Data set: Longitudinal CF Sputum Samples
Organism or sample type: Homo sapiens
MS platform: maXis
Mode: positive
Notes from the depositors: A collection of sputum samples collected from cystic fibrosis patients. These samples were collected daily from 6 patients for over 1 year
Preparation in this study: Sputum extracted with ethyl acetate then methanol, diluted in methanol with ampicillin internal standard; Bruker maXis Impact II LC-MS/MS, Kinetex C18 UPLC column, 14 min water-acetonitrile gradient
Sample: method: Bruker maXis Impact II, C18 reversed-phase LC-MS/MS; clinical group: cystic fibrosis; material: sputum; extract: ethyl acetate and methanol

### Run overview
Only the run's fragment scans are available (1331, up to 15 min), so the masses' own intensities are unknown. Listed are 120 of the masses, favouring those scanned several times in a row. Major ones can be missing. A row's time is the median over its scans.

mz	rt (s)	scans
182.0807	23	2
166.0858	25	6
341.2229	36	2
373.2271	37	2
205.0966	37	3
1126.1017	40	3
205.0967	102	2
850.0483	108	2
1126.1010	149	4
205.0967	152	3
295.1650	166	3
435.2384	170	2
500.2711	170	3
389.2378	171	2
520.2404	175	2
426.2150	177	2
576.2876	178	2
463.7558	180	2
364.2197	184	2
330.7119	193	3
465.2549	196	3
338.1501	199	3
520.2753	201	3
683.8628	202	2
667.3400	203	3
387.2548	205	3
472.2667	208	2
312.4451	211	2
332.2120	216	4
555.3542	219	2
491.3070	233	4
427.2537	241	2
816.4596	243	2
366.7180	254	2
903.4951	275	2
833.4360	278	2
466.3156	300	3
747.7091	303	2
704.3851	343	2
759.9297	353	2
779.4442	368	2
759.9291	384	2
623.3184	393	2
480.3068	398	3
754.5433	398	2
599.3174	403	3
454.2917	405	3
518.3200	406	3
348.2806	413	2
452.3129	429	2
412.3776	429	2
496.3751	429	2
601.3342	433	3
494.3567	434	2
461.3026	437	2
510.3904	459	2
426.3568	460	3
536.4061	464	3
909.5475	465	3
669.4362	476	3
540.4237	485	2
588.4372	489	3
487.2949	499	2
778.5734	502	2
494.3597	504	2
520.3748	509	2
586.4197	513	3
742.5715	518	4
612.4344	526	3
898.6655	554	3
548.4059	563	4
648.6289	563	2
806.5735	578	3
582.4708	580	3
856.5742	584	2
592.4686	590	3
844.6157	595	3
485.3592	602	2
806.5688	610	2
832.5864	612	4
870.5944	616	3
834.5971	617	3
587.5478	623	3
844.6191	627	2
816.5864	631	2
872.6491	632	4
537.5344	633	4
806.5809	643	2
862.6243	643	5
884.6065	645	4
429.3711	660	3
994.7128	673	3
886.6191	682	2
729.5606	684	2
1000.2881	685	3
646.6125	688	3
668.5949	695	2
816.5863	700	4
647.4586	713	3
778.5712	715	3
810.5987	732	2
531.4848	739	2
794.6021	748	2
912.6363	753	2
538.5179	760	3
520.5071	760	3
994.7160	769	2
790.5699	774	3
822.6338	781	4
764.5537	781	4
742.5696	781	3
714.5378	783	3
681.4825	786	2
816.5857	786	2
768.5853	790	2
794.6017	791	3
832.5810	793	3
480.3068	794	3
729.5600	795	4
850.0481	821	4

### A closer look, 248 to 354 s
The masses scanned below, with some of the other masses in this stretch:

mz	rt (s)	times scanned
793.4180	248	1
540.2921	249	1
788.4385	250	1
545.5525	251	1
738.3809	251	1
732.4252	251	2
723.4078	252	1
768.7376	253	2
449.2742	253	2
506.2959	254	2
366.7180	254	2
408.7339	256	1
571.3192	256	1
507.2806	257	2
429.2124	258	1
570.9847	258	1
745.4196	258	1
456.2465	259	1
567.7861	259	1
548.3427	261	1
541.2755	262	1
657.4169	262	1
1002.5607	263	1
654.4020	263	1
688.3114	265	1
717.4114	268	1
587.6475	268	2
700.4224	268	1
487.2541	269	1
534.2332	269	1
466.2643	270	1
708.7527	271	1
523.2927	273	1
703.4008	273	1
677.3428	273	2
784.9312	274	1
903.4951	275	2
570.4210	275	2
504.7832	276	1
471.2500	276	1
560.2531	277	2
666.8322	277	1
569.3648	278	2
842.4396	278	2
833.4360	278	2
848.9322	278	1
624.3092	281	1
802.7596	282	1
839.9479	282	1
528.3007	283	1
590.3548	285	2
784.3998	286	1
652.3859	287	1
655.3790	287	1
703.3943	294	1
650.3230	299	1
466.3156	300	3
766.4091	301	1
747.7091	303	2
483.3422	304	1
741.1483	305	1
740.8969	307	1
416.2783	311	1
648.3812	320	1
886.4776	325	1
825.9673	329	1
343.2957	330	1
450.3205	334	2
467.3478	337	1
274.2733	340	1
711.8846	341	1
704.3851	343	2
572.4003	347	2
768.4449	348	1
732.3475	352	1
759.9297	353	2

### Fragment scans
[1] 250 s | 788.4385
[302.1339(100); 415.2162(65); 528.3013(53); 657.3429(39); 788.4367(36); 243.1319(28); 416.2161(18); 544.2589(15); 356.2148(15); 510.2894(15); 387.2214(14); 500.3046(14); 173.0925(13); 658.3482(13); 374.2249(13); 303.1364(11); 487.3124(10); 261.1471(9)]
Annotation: C35H62N7O13+; most likely C35H61N7O13 as [M+H]+. No structure assigned. Likely class: Carboxylic acids and derivatives.
Fragment ions:
- 173.0925 = C7H13N2O3+
- 243.1319 = C9H17N5O3+•
- 261.1471 = C16H21O3+
- 302.1339 = C12H20N3O6+
- 374.2249 = C15H30N6O5+•
- 416.2161 = C22H30N3O5+
- 500.3046 = C22H46NO11+
- 544.2589 = C23H38N5O10+
- 657.3429 = C29H49N6O11+ (loss of C6H13NO2)
- 788.4367 = C35H62N7O13+ (precursor)

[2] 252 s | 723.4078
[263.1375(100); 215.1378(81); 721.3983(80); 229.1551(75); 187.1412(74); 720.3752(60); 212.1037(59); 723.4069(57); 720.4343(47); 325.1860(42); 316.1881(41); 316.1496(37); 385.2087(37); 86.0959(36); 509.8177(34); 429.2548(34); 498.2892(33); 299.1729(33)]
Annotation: By mass alone: 86.0959 C5H12N+. Possible markers: 86.0959 (leucine or isoleucine immonium).

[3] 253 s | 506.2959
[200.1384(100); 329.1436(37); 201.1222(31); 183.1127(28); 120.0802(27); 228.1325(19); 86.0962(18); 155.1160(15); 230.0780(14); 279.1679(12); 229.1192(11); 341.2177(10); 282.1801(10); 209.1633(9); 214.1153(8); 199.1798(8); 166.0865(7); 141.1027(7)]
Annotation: C25H40N5O6+; most likely C25H39N5O6 as [M+H]+. No structure assigned.
Fragment ions:
- 86.0962 = C5H12N+
- 120.0802 = C8H10N+
- 141.1027 = C7H13N2O+
- 166.0865 = C9H12NO2+
- 183.1127 = C9H15N2O2+
- 199.1798 = C11H23N2O+
- 200.1384 = C9H18N3O2+
- 201.1222 = C9H17N2O3+
- 230.0780 = C10H14O6+•
- 279.1679 = C13H21N5O2+•
- 282.1801 = C14H24N3O3+
- 329.1436 = C13H21N4O6+ (loss of C12H19N)
- 341.2177 = C16H29N4O4+ (loss of C9H11NO2)

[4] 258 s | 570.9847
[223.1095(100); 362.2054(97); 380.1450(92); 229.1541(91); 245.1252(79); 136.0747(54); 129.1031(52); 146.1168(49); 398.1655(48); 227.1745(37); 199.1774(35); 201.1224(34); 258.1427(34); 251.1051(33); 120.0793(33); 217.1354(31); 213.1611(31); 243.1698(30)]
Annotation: By mass alone: 146.1168 C7H16NO2+.

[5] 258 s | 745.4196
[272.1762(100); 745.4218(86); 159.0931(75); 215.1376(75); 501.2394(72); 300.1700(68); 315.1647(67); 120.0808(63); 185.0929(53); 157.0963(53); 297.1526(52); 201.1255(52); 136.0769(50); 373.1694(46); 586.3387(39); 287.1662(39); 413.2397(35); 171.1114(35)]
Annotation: By mass alone: 157.0963 C7H13N2O2+, 120.0808 C8H10N+. Possible markers: 120.0808 (phenylalanine immonium).

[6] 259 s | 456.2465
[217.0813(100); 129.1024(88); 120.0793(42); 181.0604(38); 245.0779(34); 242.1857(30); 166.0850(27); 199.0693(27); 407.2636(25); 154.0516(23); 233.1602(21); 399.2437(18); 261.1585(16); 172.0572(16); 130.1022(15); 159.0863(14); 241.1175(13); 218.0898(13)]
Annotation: By mass alone: 129.1024 C6H13N2O+.

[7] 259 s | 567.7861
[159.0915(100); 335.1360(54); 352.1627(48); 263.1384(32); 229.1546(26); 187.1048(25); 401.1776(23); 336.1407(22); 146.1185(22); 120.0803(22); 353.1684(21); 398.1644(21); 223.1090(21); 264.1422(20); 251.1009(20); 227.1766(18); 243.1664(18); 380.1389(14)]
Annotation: By mass alone: 159.0915 C10H11N2+, 120.0803 C8H10N+. Possible markers: 159.0915 (tryptophan immonium), 120.0803 (phenylalanine immonium).

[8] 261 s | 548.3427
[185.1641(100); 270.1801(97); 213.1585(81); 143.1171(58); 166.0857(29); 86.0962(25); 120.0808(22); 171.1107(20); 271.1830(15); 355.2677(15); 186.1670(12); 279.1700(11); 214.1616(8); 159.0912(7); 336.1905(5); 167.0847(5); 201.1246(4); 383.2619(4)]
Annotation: C28H46N5O6+; most likely C28H45N5O6 as [M+H]+. No structure assigned.
Fragment ions:
- 86.0962 = C5H12N+
- 120.0808 = C8H10N+
- 143.1171 = C7H15N2O+
- 159.0912 = C10H11N2+
- 166.0857 = C9H12NO2+
- 167.0847 = C13H11+
- 185.1641 = C10H21N2O+
- 213.1585 = C11H21N2O2+
- 270.1801 = C13H24N3O3+
- 279.1700 = C15H23N2O3+
- 336.1905 = C17H26N3O4+

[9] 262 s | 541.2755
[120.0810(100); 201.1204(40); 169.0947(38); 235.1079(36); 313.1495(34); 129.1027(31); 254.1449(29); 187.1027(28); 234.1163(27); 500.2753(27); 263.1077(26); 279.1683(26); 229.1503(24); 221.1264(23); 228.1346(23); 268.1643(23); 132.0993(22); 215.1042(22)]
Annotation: No annotation.

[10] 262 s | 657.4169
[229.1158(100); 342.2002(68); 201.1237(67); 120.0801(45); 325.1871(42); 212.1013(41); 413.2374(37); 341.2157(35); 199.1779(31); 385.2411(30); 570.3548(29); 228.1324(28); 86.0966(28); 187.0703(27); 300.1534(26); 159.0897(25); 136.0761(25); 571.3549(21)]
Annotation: Best ion formula, uncertain: C31H57N6O9+.
Candidates for C31H56N6O9 [M+H]+, with the chance of each:
- 0.22 CCC(C)C(NC(=O)C(C)NC(=O)C(CC(C)C)NC(=O)C(CC(C)C)NC(=O)C(CC(=O)O)NC(=O)C(N)CC(C)C)C(=O)O
- 0.04 CCC(C)C(N)C(=O)NC(CC(=O)O)C(=O)NC(C(=O)NC(C)C(=O)NC(C(=O)NC(CC(C)C)C(=O)O)C(C)CC)C(C)CC (in silico)
- 0.74 not listed
Fragment ions:
- 86.0966 = C5H12N+
- 120.0801 = C8H10N+
- 136.0761 = C8H10NO+
- 187.0703 = C7H11N2O4+
- 201.1237 = C9H17N2O3+
- 212.1013 = C7H12N6O2+•
- 228.1324 = C8H16N6O2+•
- 229.1158 = C8H15N5O3+•
- 300.1534 = C11H20N6O4+•
- 325.1871 = C15H25N4O4+
- 341.2157 = C15H33O8+
- 342.2002 = C14H26N6O4+•
- 413.2374 = C19H33N4O6+
- 571.3549 = C27H49N5O8+•

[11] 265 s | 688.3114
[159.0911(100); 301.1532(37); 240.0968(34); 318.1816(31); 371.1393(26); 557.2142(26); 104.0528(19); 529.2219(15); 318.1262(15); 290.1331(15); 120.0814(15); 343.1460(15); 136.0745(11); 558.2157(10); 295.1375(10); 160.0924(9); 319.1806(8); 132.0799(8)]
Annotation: By mass alone: 159.0911 C10H11N2+, 132.0799 C9H10N+. Possible markers: 159.0911 (tryptophan immonium).

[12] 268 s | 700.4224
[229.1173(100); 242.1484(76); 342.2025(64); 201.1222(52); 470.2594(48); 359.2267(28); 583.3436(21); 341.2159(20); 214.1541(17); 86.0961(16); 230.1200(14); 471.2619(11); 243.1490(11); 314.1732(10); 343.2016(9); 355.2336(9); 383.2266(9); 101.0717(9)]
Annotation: Ion formula C32H58N7O10+; adduct and structure open.
Fragment ions:
- 86.0961 = C5H12N+
- 201.1222 = C9H17N2O3+
- 214.1541 = C10H20N3O2+
- 229.1173 = C10H17N2O4+
- 242.1484 = C11H20N3O3+
- 341.2159 = C15H33O8+
- 343.2016 = C20H27N2O3+
- 355.2336 = C17H31N4O4+
- 470.2594 = C21H36N5O7+
- 583.3436 = C27H47N6O8+ (loss of C5H11NO2)

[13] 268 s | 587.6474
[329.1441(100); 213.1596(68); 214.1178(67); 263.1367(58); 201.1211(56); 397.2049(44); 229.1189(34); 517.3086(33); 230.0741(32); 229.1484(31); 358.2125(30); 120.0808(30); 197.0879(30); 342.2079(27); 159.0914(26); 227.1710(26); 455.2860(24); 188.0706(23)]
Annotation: By mass alone: 159.0914 C10H11N2+, 120.0808 C8H10N+. Possible markers: 159.0914 (tryptophan immonium), 120.0808 (phenylalanine immonium).

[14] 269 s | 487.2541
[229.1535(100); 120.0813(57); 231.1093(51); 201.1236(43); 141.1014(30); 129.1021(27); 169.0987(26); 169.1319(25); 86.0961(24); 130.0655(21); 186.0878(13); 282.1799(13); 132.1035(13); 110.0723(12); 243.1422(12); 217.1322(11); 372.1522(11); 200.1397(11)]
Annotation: Best ion formula, uncertain: C25H35N4O6+.
Fragment ions:
- 86.0961 = C5H12N+
- 120.0813 = C8H10N+
- 129.1021 = C6H13N2O+
- 130.0655 = C9H8N+
- 141.1014 = C7H13N2O+
- 200.1397 = C9H18N3O2+
- 201.1236 = C9H17N2O3+
- 217.1322 = C13H17N2O+
- 229.1535 = C11H21N2O3+
- 282.1799 = C14H24N3O3+

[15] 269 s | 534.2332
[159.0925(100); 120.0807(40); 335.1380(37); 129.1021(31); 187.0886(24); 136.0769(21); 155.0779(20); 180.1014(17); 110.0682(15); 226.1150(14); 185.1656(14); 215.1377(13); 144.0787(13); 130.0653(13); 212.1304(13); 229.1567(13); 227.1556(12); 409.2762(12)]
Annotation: Best ion formula, uncertain: C28H32N5O6+.
Fragment ions:
- 120.0807 = C8H10N+
- 129.1021 = C6H13N2O+
- 130.0653 = C9H8N+
- 180.1014 = C10H14NO2+
- 212.1304 = C14H16N2+•
- 215.1377 = C10H19N2O3+
- 229.1567 = C14H19N3+•
- 335.1380 = C20H19N2O3+ (loss of C8H13N3O3)

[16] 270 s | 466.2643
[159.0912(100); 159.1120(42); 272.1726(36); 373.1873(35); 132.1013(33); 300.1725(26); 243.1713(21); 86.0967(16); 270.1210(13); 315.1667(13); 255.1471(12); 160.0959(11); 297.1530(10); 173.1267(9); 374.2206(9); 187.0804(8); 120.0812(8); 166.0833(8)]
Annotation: By mass alone: 159.1120 C7H15N2O2+, 159.0912 C10H11N2+, 132.1013 C6H14NO2+, 86.0967 C5H12N+. Possible markers: 159.0912 (tryptophan immonium), 86.0967 (leucine or isoleucine immonium).

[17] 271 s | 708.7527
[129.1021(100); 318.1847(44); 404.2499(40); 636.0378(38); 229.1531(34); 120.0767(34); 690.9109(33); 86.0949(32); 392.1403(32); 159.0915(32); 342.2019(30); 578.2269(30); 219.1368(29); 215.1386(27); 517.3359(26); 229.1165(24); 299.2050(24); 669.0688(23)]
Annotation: By mass alone: 159.0915 C10H11N2+, 129.1021 C6H13N2O+. Possible markers: 159.0915 (tryptophan immonium).

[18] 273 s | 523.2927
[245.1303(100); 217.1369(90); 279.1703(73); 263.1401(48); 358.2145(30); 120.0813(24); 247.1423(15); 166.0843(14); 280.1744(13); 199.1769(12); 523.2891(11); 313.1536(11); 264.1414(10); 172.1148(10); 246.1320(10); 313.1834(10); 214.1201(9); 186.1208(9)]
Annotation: C26H43N4O5S+; most likely C26H42N4O5S as [M+H]+. No structure assigned.
Fragment ions:
- 120.0813 = C8H10N+
- 166.0843 = C7H10N4O+•
- 172.1148 = C9H18NS+
- 217.1369 = C10H21N2OS+
- 245.1303 = C11H21N2O2S+
- 263.1401 = C17H17N3+•
- 279.1703 = C15H23N2O3+
- 313.1834 = C17H29O3S+
- 523.2891 = C26H43N4O5S+ (precursor)

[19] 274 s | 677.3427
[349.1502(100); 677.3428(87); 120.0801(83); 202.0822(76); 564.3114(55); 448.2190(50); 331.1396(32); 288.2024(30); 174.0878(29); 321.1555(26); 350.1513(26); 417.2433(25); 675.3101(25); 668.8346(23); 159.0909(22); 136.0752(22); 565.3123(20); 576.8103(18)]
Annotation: By mass alone: 159.0909 C10H11N2+, 136.0752 C8H10NO+, 120.0801 C8H10N+. Possible markers: 159.0909 (tryptophan immonium), 136.0752 (tyrosine immonium), 120.0801 (phenylalanine immonium).

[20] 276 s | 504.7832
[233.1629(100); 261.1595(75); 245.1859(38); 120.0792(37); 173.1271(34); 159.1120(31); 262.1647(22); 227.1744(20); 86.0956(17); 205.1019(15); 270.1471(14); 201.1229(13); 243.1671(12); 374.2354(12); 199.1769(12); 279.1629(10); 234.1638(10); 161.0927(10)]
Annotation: By mass alone: 159.1120 C7H15N2O2+.

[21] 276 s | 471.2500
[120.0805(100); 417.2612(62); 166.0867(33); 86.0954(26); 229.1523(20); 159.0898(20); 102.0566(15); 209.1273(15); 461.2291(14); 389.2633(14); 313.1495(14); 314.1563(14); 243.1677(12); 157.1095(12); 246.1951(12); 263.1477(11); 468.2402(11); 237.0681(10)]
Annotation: By mass alone: 120.0805 C8H10N+. Possible markers: 120.0805 (phenylalanine immonium).

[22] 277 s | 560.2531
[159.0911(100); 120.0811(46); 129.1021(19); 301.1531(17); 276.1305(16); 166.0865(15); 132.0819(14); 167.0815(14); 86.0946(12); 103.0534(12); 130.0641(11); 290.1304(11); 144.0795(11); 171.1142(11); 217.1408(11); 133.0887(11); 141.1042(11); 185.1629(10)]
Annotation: Best ion formula, uncertain: C27H38N5O6S+. This scan alone may not settle the call.
Fragment ions:
- 103.0534 = C8H7+
- 120.0811 = C8H10N+
- 129.1021 = C6H13N2O+
- 130.0641 = C9H8N+
- 144.0795 = C10H10N+
- 159.0911 = C10H11N2+
- 166.0865 = C9H12NO2+
- 167.0815 = C8H11N2O2+
- 290.1304 = C15H20N3OS+

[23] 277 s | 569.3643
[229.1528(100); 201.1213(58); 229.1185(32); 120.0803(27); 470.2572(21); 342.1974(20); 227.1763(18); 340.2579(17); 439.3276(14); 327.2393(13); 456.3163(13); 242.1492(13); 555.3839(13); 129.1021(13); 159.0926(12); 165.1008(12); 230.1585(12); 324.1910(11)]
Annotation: C27H49N6O7+; most likely C27H48N6O7 as [M+H]+. No structure assigned. This scan alone may not settle the call.
Fragment ions:
- 120.0803 = C8H10N+
- 129.1021 = C6H13N2O+
- 242.1492 = C11H20N3O3+
- 324.1910 = C16H26N3O4+
- 340.2579 = C18H34N3O3+
- 342.1974 = C11H28N5O7+
- 439.3276 = C23H43N4O4+ (loss of C4H6N2O3)
- 456.3163 = C22H42N5O5+ (loss of C5H7NO2)

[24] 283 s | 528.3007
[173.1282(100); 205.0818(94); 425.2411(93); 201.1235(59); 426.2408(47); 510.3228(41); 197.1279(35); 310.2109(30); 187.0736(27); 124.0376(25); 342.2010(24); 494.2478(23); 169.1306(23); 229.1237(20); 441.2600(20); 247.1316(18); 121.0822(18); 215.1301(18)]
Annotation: By mass alone: 173.1282 C8H17N2O2+.

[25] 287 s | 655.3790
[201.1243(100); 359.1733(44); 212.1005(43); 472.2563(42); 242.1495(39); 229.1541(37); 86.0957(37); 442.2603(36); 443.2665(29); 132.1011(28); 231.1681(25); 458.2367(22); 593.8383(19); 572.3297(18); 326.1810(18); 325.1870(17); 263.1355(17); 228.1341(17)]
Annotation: By mass alone: 132.1011 C6H14NO2+, 86.0957 C5H12N+. Possible markers: 86.0957 (leucine or isoleucine immonium).

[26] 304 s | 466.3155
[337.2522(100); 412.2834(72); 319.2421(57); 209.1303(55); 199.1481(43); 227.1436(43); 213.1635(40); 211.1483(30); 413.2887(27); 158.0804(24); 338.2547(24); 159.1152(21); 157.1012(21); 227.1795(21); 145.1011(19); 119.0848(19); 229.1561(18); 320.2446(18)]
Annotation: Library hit: glycocholic acid; C26H43NO6; [M+H]+; O=C(O)CNC(=O)CCC(C)C1CCC2C3C(O)CC4CC(O)CCC4(C)C3CC(O)C12C. (Lipids and lipid-like molecules / Steroids and steroid derivatives).
Fragment ions:
- 119.0848 = C9H11+
- 145.1011 = C11H13+
- 157.1012 = C12H13+
- 158.0804 = C7H12NO3+ (piece *C(C)CCC(=O)NCC(=O)O)
- 199.1481 = C15H19+
- 211.1483 = C16H19+
- 213.1635 = C16H21+
- 227.1795 = C17H23+
- 319.2421 = C24H31+
- 337.2522 = C24H33O+
- 412.2834 = C26H38NO3+ (loss of 3 H2O)

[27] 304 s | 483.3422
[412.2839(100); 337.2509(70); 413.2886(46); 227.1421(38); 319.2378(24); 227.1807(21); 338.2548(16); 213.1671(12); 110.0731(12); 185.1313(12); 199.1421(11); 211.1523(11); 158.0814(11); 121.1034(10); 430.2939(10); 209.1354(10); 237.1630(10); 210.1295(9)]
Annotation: Appears at about the same time as scan 26, and together they fit one molecule, C26H43NO6, as [M+H]+ there and [M+NH4]+ here. Level 3: C26H43NO6 | [M+NH4]+ | glycocholic acid or isomer | CC(CCC(=O)NCC(=O)O)C1CCC2C3C(O)CC4CC(O)CCC4(C)C3CC(O)C12C.
Fragment ions:
- 158.0814 = C7H12NO3+
- 185.1313 = C14H17+
- 227.1421 = C16H19O+
- 237.1630 = C18H21+
- 319.2378 = C19H31N2O2+ (loss of C7H16O4)
- 337.2509 = C24H33O+
- 412.2839 = C26H38NO3+
- 430.2939 = C26H40NO4+ (loss of 2 H2O + NH3)

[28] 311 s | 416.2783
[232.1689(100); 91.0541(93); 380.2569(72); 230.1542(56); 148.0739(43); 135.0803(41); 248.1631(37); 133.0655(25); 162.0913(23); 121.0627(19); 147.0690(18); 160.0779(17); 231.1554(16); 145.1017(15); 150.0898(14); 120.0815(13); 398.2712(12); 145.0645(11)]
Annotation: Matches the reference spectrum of Salmeterol. Formula C25H37NO4, ion [M+H]+, structure OCc1cc(C(O)CNCCCCCCOCCCCc2ccccc2)ccc1O.
Fragment ions:
- 91.0541 = C7H7+ benzyl/tropylium
- 135.0803 = C9H11O+
- 145.0645 = C10H9O+
- 145.1017 = C11H13+
- 162.0913 = C10H12NO+
- 230.1542 = C15H20NO+ (loss of C10H18O3)
- 232.1689 = C15H22NO+ (loss of C10H16O3)
- 248.1631 = C15H22NO2+ (loss of C10H16O2)
- 380.2569 = C25H34NO2+ (loss of 2 H2O)

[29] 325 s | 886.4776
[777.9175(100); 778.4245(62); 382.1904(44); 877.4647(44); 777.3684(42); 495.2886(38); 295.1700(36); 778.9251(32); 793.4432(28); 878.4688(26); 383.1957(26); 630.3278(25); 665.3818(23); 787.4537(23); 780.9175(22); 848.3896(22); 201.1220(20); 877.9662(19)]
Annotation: No confident match or formula.

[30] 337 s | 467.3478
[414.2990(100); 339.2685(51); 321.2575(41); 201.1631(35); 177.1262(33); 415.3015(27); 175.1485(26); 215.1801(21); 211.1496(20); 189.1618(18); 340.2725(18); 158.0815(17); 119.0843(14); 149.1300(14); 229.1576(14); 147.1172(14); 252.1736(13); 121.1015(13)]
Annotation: C26H47N2O5+; most likely C26H43NO5 as [M+NH4]+. No structure assigned. Likely class: Steroids and steroid derivatives.
Candidates for C26H43NO5 [M+NH4]+, with the chance of each:
- 0.19 glycodeoxycholic acid, CC(CCC(=O)NCC(=O)O)C1CCC2C3CCC4CC(O)CCC4(C)C3CC(O)C12C
- 0.07 Glycoursodeoxycholic acid, CC(CCC(=O)NCC(=O)O)C1CCC2C3C(O)CC4CC(O)CCC4(C)C3CCC12C
- 0.04 Glycohyodeoxycholic acid, CC(CCC(=O)NCC(=O)O)C1CCC2C3CC(O)C4CC(O)CCC4(C)C3CCC12C
- 0.70 not listed
Fragment ions:
- 119.0843 = C9H11+
- 121.1015 = C9H13+
- 147.1172 = C11H15+
- 158.0815 = C7H12NO3+
- 175.1485 = C13H19+
- 177.1262 = C12H17O+
- 201.1631 = C15H21+
- 229.1576 = C16H21O+
- 252.1736 = C18H22N+
- 321.2575 = C24H33+
- 339.2685 = C24H35O+
- 414.2990 = C26H40NO3+ (loss of 2 H2O + NH3)

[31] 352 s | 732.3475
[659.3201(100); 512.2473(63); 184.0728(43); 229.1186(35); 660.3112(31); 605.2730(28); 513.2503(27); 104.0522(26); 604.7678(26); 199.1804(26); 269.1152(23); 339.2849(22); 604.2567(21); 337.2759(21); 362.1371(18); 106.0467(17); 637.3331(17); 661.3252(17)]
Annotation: Best formula C39H47F2N7O3S as [M+H]+; not identified further.
Fragment ions:
- 104.0522 = C4H10NS+
- 106.0467 = C4H6F2N+
- 199.1804 = C11H23N2O+
- 229.1186 = C11H13N6+
- 659.3201 = C38H45F2N4O2S+ (loss of CH3N3O)
- 660.3112 = C35H43FN7O3S+ (loss of C4H5F)

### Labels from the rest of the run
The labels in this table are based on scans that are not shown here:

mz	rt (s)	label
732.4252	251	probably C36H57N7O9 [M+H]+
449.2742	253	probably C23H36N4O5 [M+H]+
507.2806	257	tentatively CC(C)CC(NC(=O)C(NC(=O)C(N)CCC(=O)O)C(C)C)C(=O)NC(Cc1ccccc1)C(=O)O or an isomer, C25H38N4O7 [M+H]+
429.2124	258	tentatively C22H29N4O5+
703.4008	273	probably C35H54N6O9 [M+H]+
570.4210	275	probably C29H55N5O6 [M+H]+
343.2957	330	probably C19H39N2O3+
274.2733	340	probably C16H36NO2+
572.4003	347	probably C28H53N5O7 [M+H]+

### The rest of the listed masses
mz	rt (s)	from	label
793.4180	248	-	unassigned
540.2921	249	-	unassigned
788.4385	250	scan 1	probably C35H61N7O13 [M+H]+
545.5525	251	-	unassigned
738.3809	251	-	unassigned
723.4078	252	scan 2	unassigned
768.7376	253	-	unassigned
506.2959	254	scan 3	probably C25H39N5O6 [M+H]+
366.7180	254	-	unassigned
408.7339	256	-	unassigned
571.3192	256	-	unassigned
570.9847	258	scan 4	unassigned
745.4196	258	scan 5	unassigned
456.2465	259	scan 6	unassigned
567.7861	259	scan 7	unassigned
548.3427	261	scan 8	probably C28H45N5O6 [M+H]+
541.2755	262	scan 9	unassigned
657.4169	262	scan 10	tentatively C31H57N6O9+
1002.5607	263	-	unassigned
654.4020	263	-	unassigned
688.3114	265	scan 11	unassigned
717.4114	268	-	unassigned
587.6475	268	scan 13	unassigned
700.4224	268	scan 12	C32H58N7O10+
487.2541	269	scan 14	tentatively C25H35N4O6+
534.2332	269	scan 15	tentatively C28H32N5O6+
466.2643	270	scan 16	unassigned
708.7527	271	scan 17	unassigned
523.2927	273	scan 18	probably C26H42N4O5S [M+H]+
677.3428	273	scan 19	unassigned
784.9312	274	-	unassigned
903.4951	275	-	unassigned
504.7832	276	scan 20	unassigned
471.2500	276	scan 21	unassigned
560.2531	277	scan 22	tentatively C27H38N5O6S+
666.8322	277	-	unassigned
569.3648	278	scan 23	probably C27H48N6O7 [M+H]+
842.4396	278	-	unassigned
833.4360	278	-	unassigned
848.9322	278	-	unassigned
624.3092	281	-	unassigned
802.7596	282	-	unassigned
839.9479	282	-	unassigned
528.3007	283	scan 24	unassigned
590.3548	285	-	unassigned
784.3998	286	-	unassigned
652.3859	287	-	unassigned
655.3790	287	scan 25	unassigned
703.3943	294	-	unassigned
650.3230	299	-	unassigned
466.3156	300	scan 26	putatively glycocholic acid, C26H43NO6 [M+H]+
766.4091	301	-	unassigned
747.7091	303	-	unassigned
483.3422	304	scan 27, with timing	probably [M+NH4]+ of the molecule that gives 466.3156 (putatively glycocholic acid)
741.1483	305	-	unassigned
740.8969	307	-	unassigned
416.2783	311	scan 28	putatively Salmeterol, C25H37NO4 [M+H]+
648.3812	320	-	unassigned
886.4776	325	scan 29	unassigned
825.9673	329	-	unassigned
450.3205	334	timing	probably [M+H]+ of the molecule that gives 467.3478 (C26H43NO5)
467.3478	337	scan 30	probably C26H43NO5 [M+NH4]+
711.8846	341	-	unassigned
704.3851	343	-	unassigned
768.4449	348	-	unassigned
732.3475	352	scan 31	probably C39H47F2N7O3S [M+H]+
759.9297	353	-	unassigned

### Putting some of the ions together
- At 300 s, 2 masses probably come from one molecule, putatively glycocholic acid (C26H43NO6): 466.3156 [M+H]+ and 483.3422 [M+NH4]+.
- At 337 s, 2 masses probably come from one molecule, C26H43NO5: 467.3478 [M+NH4]+ and 450.3205 [M+H]+.